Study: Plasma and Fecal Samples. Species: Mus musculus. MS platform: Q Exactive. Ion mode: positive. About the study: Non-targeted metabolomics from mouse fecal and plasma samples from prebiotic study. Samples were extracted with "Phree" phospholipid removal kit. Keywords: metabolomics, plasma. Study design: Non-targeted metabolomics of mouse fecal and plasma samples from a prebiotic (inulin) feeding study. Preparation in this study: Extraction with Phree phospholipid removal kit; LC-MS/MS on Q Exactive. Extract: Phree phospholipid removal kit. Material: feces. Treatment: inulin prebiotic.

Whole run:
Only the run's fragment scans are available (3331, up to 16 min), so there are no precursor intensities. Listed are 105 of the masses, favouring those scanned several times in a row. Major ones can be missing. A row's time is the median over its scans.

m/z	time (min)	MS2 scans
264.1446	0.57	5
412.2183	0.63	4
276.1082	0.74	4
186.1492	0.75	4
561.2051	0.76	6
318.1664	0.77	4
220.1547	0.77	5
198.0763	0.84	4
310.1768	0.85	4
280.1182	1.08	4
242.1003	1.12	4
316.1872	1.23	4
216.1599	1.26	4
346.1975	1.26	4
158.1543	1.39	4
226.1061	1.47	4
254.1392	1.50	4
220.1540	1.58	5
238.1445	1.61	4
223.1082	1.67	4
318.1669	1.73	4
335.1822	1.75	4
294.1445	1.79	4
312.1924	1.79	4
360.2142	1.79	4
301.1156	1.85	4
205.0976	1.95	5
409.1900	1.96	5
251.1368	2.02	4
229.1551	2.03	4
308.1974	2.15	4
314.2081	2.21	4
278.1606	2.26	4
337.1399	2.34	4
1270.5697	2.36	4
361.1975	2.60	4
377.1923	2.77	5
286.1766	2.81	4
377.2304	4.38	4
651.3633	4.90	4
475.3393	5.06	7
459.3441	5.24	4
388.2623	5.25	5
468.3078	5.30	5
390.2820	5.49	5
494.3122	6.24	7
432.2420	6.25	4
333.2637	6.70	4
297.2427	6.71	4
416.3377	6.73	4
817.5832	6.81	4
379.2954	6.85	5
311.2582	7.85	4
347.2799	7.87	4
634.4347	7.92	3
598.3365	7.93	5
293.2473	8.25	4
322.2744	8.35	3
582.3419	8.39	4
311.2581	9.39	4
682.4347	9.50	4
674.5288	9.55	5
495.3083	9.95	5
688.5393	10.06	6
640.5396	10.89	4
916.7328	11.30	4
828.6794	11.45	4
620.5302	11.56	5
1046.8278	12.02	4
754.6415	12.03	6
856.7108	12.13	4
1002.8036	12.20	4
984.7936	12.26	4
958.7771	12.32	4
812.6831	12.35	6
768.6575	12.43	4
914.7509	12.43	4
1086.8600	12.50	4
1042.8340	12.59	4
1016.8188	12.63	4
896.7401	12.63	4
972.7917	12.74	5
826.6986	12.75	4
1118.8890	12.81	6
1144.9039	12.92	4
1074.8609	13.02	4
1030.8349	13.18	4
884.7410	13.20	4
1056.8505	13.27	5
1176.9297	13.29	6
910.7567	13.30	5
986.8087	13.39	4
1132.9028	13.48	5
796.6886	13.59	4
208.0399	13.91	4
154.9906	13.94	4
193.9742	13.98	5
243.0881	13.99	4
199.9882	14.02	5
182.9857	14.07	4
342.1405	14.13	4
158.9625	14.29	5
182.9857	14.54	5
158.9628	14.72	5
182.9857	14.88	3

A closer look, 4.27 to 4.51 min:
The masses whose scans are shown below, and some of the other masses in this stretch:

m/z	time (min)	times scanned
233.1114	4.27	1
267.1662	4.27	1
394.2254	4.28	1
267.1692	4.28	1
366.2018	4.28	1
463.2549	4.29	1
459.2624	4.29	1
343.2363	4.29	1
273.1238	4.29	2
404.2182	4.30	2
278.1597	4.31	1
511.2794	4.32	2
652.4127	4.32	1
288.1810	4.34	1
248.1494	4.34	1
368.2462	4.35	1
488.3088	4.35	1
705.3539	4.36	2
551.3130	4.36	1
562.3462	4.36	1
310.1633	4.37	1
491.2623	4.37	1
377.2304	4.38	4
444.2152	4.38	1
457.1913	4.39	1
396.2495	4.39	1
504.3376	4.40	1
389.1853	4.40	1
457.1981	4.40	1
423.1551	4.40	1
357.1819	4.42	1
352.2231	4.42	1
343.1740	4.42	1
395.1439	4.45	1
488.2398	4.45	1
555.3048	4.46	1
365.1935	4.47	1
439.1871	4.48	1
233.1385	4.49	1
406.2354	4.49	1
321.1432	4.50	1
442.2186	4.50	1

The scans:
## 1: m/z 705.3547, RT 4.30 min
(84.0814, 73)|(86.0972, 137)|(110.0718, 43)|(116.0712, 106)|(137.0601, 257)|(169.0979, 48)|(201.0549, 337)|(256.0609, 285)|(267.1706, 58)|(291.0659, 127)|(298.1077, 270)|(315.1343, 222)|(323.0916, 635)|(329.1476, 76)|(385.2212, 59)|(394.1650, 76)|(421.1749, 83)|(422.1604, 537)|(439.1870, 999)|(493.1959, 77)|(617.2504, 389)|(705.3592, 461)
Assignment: Ion C38H49N4O9+, likely [M+H]+ of C38H48N4O9; structure open. Confidence 0.77.
Peak formulas, by exact mass:
- 84.0814: C5H10N+
- 86.0972: C5H12N+
- 110.0718: C5H8N3+
- 116.0712: C5H10NO2+
- 137.0601: C8H9O2+
- 169.0979: C8H13N2O2+
- 201.0549: C12H9O3+
- 256.0609: C14H10NO4+
- 267.1706: C14H23N2O3+
- 298.1077: C17H16NO4+
- 315.1343: C17H19N2O4+
- 323.0916: C19H15O5+
- 394.1650: C23H24NO5+
- 422.1604: C24H24NO6+
- 439.1870: C24H27N2O6+
- 617.2504: C34H37N2O9+
- 705.3592: C38H49N4O9+ precursor

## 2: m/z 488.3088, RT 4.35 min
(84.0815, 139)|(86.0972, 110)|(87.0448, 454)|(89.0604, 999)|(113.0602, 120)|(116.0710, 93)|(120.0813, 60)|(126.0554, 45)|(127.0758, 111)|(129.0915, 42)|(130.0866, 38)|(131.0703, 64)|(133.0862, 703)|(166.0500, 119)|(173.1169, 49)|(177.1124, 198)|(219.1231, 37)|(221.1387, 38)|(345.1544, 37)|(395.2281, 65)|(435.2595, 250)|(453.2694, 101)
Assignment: Small ions: 127.0758 C7H11O2+, 120.0813 C8H10N+, 116.0710 C5H10NO2+, 113.0602 C6H9O2+, 89.0604 C4H9O2+, 87.0448 C4H7O2+, 86.0972 C5H12N+, 84.0815 C5H10N+. Possible markers: 89.0604 (polyethylene glycol unit). Formula candidates: C21H46NO11+, score 0.31. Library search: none.

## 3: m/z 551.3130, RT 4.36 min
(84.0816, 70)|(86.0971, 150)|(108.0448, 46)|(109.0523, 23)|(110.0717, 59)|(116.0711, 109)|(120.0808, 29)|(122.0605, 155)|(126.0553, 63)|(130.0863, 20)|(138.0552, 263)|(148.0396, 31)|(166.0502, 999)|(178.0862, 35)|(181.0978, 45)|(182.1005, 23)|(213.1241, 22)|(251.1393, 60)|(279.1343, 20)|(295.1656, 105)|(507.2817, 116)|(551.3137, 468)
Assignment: Small ions: 126.0553 C6H8NO2+, 122.0605 C7H8NO+, 116.0711 C5H10NO2+, 86.0971 C5H12N+, 84.0816 C5H10N+. Possible markers: 86.0971 (leucine or isoleucine immonium). Formula candidates: C32H43N2O6+, score 0.23. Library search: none.

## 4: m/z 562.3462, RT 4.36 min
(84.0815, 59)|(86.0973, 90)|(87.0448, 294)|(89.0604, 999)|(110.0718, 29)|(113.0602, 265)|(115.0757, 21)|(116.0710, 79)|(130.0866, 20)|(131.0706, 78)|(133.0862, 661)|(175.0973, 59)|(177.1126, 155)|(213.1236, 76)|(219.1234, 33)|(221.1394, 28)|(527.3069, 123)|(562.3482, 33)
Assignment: Best ion formula, uncertain: C24H52NO13+. Confidence 0.66.
Peak formulas, by exact mass:
- 87.0448: C4H7O2+
- 89.0604: C4H9O2+
- 113.0602: C6H9O2+
- 131.0706: C6H11O3+
- 133.0862: C6H13O3+
- 175.0973: C8H15O4+
- 177.1126: C8H17O4+
- 527.3069: C24H47O12+
- 562.3482: C24H52NO13+ precursor
Candidates for C24H48O13 [M+NH4]+, with the chance of each:
- O=CCOCCOCCOCCOCCOCCOCCOCCOCCOCCOCCOCCO 0.26
- COC(=O)CCOCCOCCOCCOCCOCCOCCOCCOCCOCCOCCO 0.04
- none of these 0.70

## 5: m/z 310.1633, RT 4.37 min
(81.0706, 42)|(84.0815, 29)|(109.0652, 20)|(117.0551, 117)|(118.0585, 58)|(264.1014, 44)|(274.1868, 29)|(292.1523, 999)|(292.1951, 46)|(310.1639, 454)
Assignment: Composition C14H25NNaO5+; not identified further. This ion alone may not settle the call. Confidence 0.97.
Peak formulas, by exact mass:
- 81.0706: C6H9+
- 117.0551: C5H9O3+
- 292.1523: C14H23NNaO4+
- 310.1639: C14H25NNaO5+ precursor

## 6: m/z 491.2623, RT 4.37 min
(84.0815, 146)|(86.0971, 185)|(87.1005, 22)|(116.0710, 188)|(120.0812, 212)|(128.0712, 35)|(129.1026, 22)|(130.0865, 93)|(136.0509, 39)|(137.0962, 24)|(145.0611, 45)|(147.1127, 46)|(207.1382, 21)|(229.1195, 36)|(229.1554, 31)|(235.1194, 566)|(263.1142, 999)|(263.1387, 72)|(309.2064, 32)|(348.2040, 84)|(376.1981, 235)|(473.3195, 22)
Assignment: Small ions: 120.0812 C8H10N+, 116.0710 C5H10NO2+, 86.0971 C5H12N+, 84.0815 C5H10N+. Possible markers: 120.0812 (phenylalanine immonium), 86.0971 (leucine or isoleucine immonium). Formula: undetermined. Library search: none.

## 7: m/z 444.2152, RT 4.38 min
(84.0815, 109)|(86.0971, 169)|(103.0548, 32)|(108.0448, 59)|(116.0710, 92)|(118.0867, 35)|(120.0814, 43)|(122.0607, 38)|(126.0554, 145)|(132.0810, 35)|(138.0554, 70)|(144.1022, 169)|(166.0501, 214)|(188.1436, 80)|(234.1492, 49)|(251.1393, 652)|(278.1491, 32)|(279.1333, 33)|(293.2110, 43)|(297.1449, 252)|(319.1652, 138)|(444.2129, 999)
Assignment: Ion C23H30N3O6+, likely [M+H]+ of C23H29N3O6; structure open. Confidence 0.90.
Peak formulas, by exact mass:
- 84.0815: C5H10N+
- 86.0971: C5H12N+
- 103.0548: C8H7+
- 108.0448: C6H6NO+
- 116.0710: C5H10NO2+
- 118.0867: C5H12NO2+
- 120.0814: C8H10N+
- 122.0607: C7H8NO+
- 126.0554: C6H8NO2+
- 132.0810: C9H10N+
- 138.0554: C7H8NO2+
- 144.1022: C7H14NO2+
- 166.0501: C8H8NO3+
- 188.1436: C13H18N+
- 234.1492: C14H20NO2+
- 251.1393: C13H19N2O3+
- 278.1491: C14H20N3O3+
- 279.1333: C14H19N2O4+
- 297.1449: C14H21N2O5+
- 319.1652: C17H23N2O4+
- 444.2129: C23H30N3O6+ precursor

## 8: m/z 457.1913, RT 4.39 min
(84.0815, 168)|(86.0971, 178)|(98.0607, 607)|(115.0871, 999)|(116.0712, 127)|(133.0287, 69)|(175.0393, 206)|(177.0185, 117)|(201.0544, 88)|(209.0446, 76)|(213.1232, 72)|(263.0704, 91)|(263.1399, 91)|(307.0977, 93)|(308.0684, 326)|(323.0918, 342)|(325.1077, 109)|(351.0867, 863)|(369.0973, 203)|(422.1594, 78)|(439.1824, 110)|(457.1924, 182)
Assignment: Losses from the precursor: H2O to 439.1824. Small ions: 116.0712 C5H10NO2+, 115.0871 C5H11N2O+, 98.0607 C5H8NO+, 86.0971 C5H12N+, 84.0815 C5H10N+. Possible markers: 86.0971 (leucine or isoleucine immonium), 84.0815 (lysine or pipecolate immonium). Formula: undetermined. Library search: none.

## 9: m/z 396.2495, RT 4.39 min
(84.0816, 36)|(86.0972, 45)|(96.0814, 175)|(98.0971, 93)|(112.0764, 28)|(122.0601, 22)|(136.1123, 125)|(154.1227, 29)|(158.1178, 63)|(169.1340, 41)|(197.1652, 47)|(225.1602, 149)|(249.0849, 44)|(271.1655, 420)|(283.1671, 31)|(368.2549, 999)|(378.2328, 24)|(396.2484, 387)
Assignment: Losses from the precursor: CO to 368.2549. Formula candidates: C20H34N3O5+, score 0.51. If right, neutral C20H33N3O5, [M+H]+. Assuming C20H34N3O5+: peaks explained: 368.2549 C19H34N3O4+, 271.1655 C13H23N2O4+, 225.1602 C12H21N2O2+, 197.1652 C11H21N2O+, 169.1340 C9H17N2O+, 158.1178 C8H16NO2+, 136.1123 C9H14N+, 98.0971 C6H12N+, 96.0814 C6H10N+, 86.0972 C5H12N+. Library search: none.

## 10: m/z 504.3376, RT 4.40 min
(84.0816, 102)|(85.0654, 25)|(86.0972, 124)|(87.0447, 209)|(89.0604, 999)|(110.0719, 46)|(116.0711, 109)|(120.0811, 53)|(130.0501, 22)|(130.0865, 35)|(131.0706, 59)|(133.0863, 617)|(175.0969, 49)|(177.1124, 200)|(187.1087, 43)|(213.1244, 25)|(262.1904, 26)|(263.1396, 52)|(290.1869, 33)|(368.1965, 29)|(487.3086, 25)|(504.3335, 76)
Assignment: Ion C22H50NO11+, likely [M+NH4]+ of C22H46O11; structure open. Confidence 0.97.
Peak formulas, by exact mass:
- 87.0447: C4H7O2+
- 89.0604: C4H9O2+
- 131.0706: C6H11O3+
- 133.0863: C6H13O3+
- 175.0969: C8H15O4+
- 177.1124: C8H17O4+
- 504.3335: C22H50NO11+ precursor
Candidates for C22H46O11 [M+NH4]+, with the chance of each:
- CC(O)COC(C)COCCOCCOCCOCCOCCOCCOCCOCCO (in silico) 0.12
- OCCOCCOCCOCCOCCCCOCCOCCOCCOCCOCCO 0.04
- CC(CO)OCC(C)OCCOCCOCCOCCOCCOCCOCCOCCO (in silico) 0.03
- none of these 0.81

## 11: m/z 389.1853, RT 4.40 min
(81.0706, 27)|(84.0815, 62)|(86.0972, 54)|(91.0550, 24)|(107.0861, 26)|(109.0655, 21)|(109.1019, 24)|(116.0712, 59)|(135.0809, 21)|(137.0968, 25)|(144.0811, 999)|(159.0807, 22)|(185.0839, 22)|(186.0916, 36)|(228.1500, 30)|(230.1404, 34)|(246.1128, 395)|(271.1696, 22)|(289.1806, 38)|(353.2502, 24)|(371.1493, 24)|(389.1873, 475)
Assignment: Small ions: 144.0811 C10H10N+, 116.0712 C5H10NO2+, 86.0972 C5H12N+, 84.0815 C5H10N+. Formula candidates: C16H29N4O5S+, score 0.08. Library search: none.

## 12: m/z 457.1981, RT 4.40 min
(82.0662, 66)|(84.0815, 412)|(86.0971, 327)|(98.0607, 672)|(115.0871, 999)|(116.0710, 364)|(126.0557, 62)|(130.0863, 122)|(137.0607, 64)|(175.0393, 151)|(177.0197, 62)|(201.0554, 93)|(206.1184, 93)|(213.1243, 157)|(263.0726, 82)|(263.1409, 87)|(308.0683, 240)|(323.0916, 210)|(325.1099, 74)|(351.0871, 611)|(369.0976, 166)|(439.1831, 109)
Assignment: Best ion formula, uncertain: C24H29N2O7+. This ion alone may not settle the call. Confidence 0.84.
Peak formulas, by exact mass:
- 82.0662: C5H8N+
- 84.0815: C5H10N+
- 86.0971: C5H12N+
- 98.0607: C5H8NO+
- 115.0871: C5H11N2O+
- 116.0710: C5H10NO2+
- 126.0557: C6H8NO2+
- 130.0863: C6H12NO2+
- 137.0607: C8H9O2+
- 175.0393: C10H7O3+
- 201.0554: C12H9O3+
- 206.1184: C12H16NO2+
- 213.1243: C10H17N2O3+
- 263.1409: C14H19N2O3+
- 308.0683: C18H12O5+•
- 323.0916: C19H15O5+
- 369.0976: C20H17O7+

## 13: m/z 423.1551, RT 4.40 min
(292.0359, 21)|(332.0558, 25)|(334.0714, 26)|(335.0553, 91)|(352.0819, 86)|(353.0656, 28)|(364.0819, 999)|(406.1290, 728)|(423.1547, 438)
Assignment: Losses from the precursor: NH3 to 406.1290, C3H9N to 364.0819. Formula candidates: C23H23N2O6+, score 0.56; C15H27N4O8S+, score 0.27. Assuming C23H23N2O6+: fragments: 406.1290 C23H20NO6+, 364.0819 C20H14NO6+, 352.0819 C19H14NO6+, 335.0553 C19H11O6+. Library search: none.

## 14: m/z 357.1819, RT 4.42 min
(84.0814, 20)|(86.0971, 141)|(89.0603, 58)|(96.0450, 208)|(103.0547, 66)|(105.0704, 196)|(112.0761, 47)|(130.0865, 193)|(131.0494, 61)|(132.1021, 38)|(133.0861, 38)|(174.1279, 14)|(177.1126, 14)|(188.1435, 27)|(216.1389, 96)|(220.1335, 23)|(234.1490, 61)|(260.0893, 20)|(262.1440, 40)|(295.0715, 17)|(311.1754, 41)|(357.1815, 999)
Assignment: Formula candidates: C20H25N2O4+, score 0.84. If right, neutral C20H24N2O4, [M+H]+. Assuming C20H25N2O4+: fragments: 311.1754 C19H23N2O2+, 262.1440 C15H20NO3+, 234.1490 C14H20NO2+, 220.1335 C13H18NO2+, 216.1389 C14H18NO+, 188.1435 C13H18N+, 174.1279 C12H16N+, 132.1021 C6H14NO2+, 131.0494 C9H7O+, 130.0865 C6H12NO2+, 112.0761 C6H10NO+, 105.0704 C8H9+, 103.0547 C8H7+, 96.0450 C5H6NO+, 86.0971 C5H12N+, 84.0814 C5H10N+. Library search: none.

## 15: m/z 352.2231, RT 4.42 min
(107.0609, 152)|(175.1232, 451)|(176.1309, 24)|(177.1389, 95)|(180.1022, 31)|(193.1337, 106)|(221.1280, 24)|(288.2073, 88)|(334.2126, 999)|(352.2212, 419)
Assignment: Ion C18H30N3O4+, likely [M+H]+ of C18H29N3O4; structure open. Confidence 0.90.
Peak formulas, by exact mass:
- 107.0609: C6H7N2+
- 175.1232: C11H15N2+
- 177.1389: C11H17N2+
- 193.1337: C11H17N2O+
- 288.2073: C17H26N3O+
- 334.2126: C18H28N3O3+
- 352.2212: C18H30N3O4+ precursor

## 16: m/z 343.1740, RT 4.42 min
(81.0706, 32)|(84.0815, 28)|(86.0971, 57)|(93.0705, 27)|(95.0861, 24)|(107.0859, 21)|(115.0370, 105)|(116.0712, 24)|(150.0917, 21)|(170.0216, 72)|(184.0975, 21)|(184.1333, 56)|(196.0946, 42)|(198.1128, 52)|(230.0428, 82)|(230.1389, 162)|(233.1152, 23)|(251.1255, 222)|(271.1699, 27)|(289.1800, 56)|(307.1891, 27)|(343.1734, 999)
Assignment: Small ions: 116.0712 C5H10NO2+, 107.0859 C8H11+, 95.0861 C7H11+, 93.0705 C7H9+, 86.0971 C5H12N+, 84.0815 C5H10N+, 81.0706 C6H9+. Possible markers: 86.0971 (leucine or isoleucine immonium). Formula: undetermined. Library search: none.

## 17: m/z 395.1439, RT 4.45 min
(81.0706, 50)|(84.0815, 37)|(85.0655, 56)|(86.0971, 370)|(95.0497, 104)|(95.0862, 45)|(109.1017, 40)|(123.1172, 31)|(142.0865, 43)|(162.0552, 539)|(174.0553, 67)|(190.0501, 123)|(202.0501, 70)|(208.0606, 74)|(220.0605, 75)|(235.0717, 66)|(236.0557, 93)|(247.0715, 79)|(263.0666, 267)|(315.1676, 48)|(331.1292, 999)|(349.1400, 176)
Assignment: Losses from the precursor: CH2O2 to 349.1400, CH2O2 + H2O to 331.1292. Formula candidates: C18H23N2O8+, score 0.57; C19H24FN2O4S+, score 0.35. If right, neutral C18H22N2O8, [M+H]+. Assuming C18H23N2O8+: assigned ions: 349.1400 C17H21N2O6+, 331.1292 C17H19N2O5+, 263.0666 C12H11N2O5+, 247.0715 C12H11N2O4+, 236.0557 C11H10NO5+, 235.0717 C11H11N2O4+, 220.0605 C11H10NO4+, 208.0606 C10H10NO4+, 202.0501 C11H8NO3+, 190.0501 C10H8NO3+, 174.0553 C10H8NO2+, 162.0552 C9H8NO2+, 142.0865 C7H12NO2+, 95.0862 C7H11+, 95.0497 C6H7O+, 86.0971 C5H12N+, 85.0655 C5H9O+, 81.0706 C6H9+. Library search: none.

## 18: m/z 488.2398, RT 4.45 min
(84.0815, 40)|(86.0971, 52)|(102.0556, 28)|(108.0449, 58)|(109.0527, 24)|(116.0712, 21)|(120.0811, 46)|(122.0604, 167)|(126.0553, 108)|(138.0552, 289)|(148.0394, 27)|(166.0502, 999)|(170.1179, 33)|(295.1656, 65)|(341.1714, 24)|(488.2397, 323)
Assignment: Small ions: 126.0553 C6H8NO2+, 122.0604 C7H8NO+, 108.0449 C6H6NO+, 86.0971 C5H12N+. Formula candidates: C25H34N3O7+, score 0.18. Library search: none.

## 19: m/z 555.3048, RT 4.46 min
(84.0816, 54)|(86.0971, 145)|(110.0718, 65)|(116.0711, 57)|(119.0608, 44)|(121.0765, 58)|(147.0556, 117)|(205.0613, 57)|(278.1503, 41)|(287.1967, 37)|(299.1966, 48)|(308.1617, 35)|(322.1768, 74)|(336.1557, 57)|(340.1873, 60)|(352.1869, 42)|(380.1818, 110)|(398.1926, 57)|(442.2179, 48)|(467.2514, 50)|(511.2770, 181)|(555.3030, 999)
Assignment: Small ions: 121.0765 C7H9N2+, 119.0608 C7H7N2+, 116.0711 C5H10NO2+, 86.0971 C5H12N+, 84.0816 C5H10N+. Possible markers: 86.0971 (leucine or isoleucine immonium), 84.0816 (lysine or pipecolate immonium). Formula candidates: C26H43N4O9+, score 0.09. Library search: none.

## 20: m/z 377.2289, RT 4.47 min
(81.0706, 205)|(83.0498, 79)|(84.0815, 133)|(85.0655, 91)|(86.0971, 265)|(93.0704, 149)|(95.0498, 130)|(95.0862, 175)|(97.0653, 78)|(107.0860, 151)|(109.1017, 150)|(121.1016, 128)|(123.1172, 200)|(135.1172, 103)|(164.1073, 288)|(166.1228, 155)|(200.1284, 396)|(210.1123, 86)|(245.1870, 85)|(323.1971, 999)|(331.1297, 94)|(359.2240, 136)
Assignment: Ion C17H33N2O7+, likely [M+H]+ of C17H32N2O7; structure open. This scan alone may not settle the call. Confidence 0.81.
Peak formulas, by exact mass:
- 81.0706: C6H9+
- 83.0498: C5H7O+
- 84.0815: C5H10N+
- 85.0655: C5H9O+
- 86.0971: C5H12N+
- 93.0704: C7H9+
- 95.0498: C6H7O+
- 95.0862: C7H11+
- 97.0653: C6H9O+
- 107.0860: C8H11+
- 109.1017: C8H13+
- 121.1016: C9H13+
- 123.1172: C9H15+
- 135.1172: C10H15+
- 164.1073: C10H14NO+
- 166.1228: C10H16NO+
- 200.1284: C10H18NO3+
- 245.1870: C12H25N2O3+
- 323.1971: C17H27N2O4+

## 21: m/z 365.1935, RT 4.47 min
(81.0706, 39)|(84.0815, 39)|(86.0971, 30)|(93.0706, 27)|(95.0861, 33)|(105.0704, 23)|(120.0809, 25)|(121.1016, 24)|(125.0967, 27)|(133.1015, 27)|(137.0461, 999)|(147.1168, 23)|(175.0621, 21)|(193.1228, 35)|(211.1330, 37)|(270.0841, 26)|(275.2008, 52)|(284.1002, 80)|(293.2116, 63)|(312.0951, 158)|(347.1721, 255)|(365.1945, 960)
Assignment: Best ion formula, uncertain: C18H30NaO6+. This ion alone may not settle the call. Some main peaks are unassigned, so the spectrum may be mixed.

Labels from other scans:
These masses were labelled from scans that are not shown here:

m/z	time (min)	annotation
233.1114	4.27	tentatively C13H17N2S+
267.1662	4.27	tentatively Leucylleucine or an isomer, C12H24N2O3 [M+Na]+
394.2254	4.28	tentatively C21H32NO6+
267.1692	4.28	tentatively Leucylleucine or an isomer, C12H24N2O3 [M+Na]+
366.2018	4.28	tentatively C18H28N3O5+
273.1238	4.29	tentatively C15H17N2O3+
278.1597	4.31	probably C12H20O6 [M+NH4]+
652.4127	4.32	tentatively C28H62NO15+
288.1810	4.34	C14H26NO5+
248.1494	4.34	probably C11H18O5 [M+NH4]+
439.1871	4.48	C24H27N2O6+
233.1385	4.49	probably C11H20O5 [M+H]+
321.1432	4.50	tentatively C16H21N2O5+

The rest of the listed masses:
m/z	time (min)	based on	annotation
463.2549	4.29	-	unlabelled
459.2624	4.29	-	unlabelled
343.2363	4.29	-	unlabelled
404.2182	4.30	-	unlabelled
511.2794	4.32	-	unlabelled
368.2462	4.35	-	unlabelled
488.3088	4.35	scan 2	unlabelled
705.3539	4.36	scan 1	probably C38H48N4O9 [M+H]+
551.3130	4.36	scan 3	unlabelled
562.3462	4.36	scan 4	tentatively C24H52NO13+
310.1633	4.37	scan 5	probably C14H25NNaO5+
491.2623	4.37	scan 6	unlabelled
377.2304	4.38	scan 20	probably C17H32N2O7 [M+H]+
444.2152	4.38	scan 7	probably C23H29N3O6 [M+H]+
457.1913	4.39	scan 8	unlabelled
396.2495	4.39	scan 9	unlabelled
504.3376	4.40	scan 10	probably C22H46O11 [M+NH4]+
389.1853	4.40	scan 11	unlabelled
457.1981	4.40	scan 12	tentatively C24H29N2O7+
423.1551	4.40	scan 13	unlabelled
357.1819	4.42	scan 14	unlabelled
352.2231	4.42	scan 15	probably C18H29N3O4 [M+H]+
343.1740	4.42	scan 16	unlabelled
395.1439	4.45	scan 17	unlabelled
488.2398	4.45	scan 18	unlabelled
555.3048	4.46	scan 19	unlabelled
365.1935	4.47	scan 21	tentatively C18H30NaO6+ (the spectrum may be mixed)
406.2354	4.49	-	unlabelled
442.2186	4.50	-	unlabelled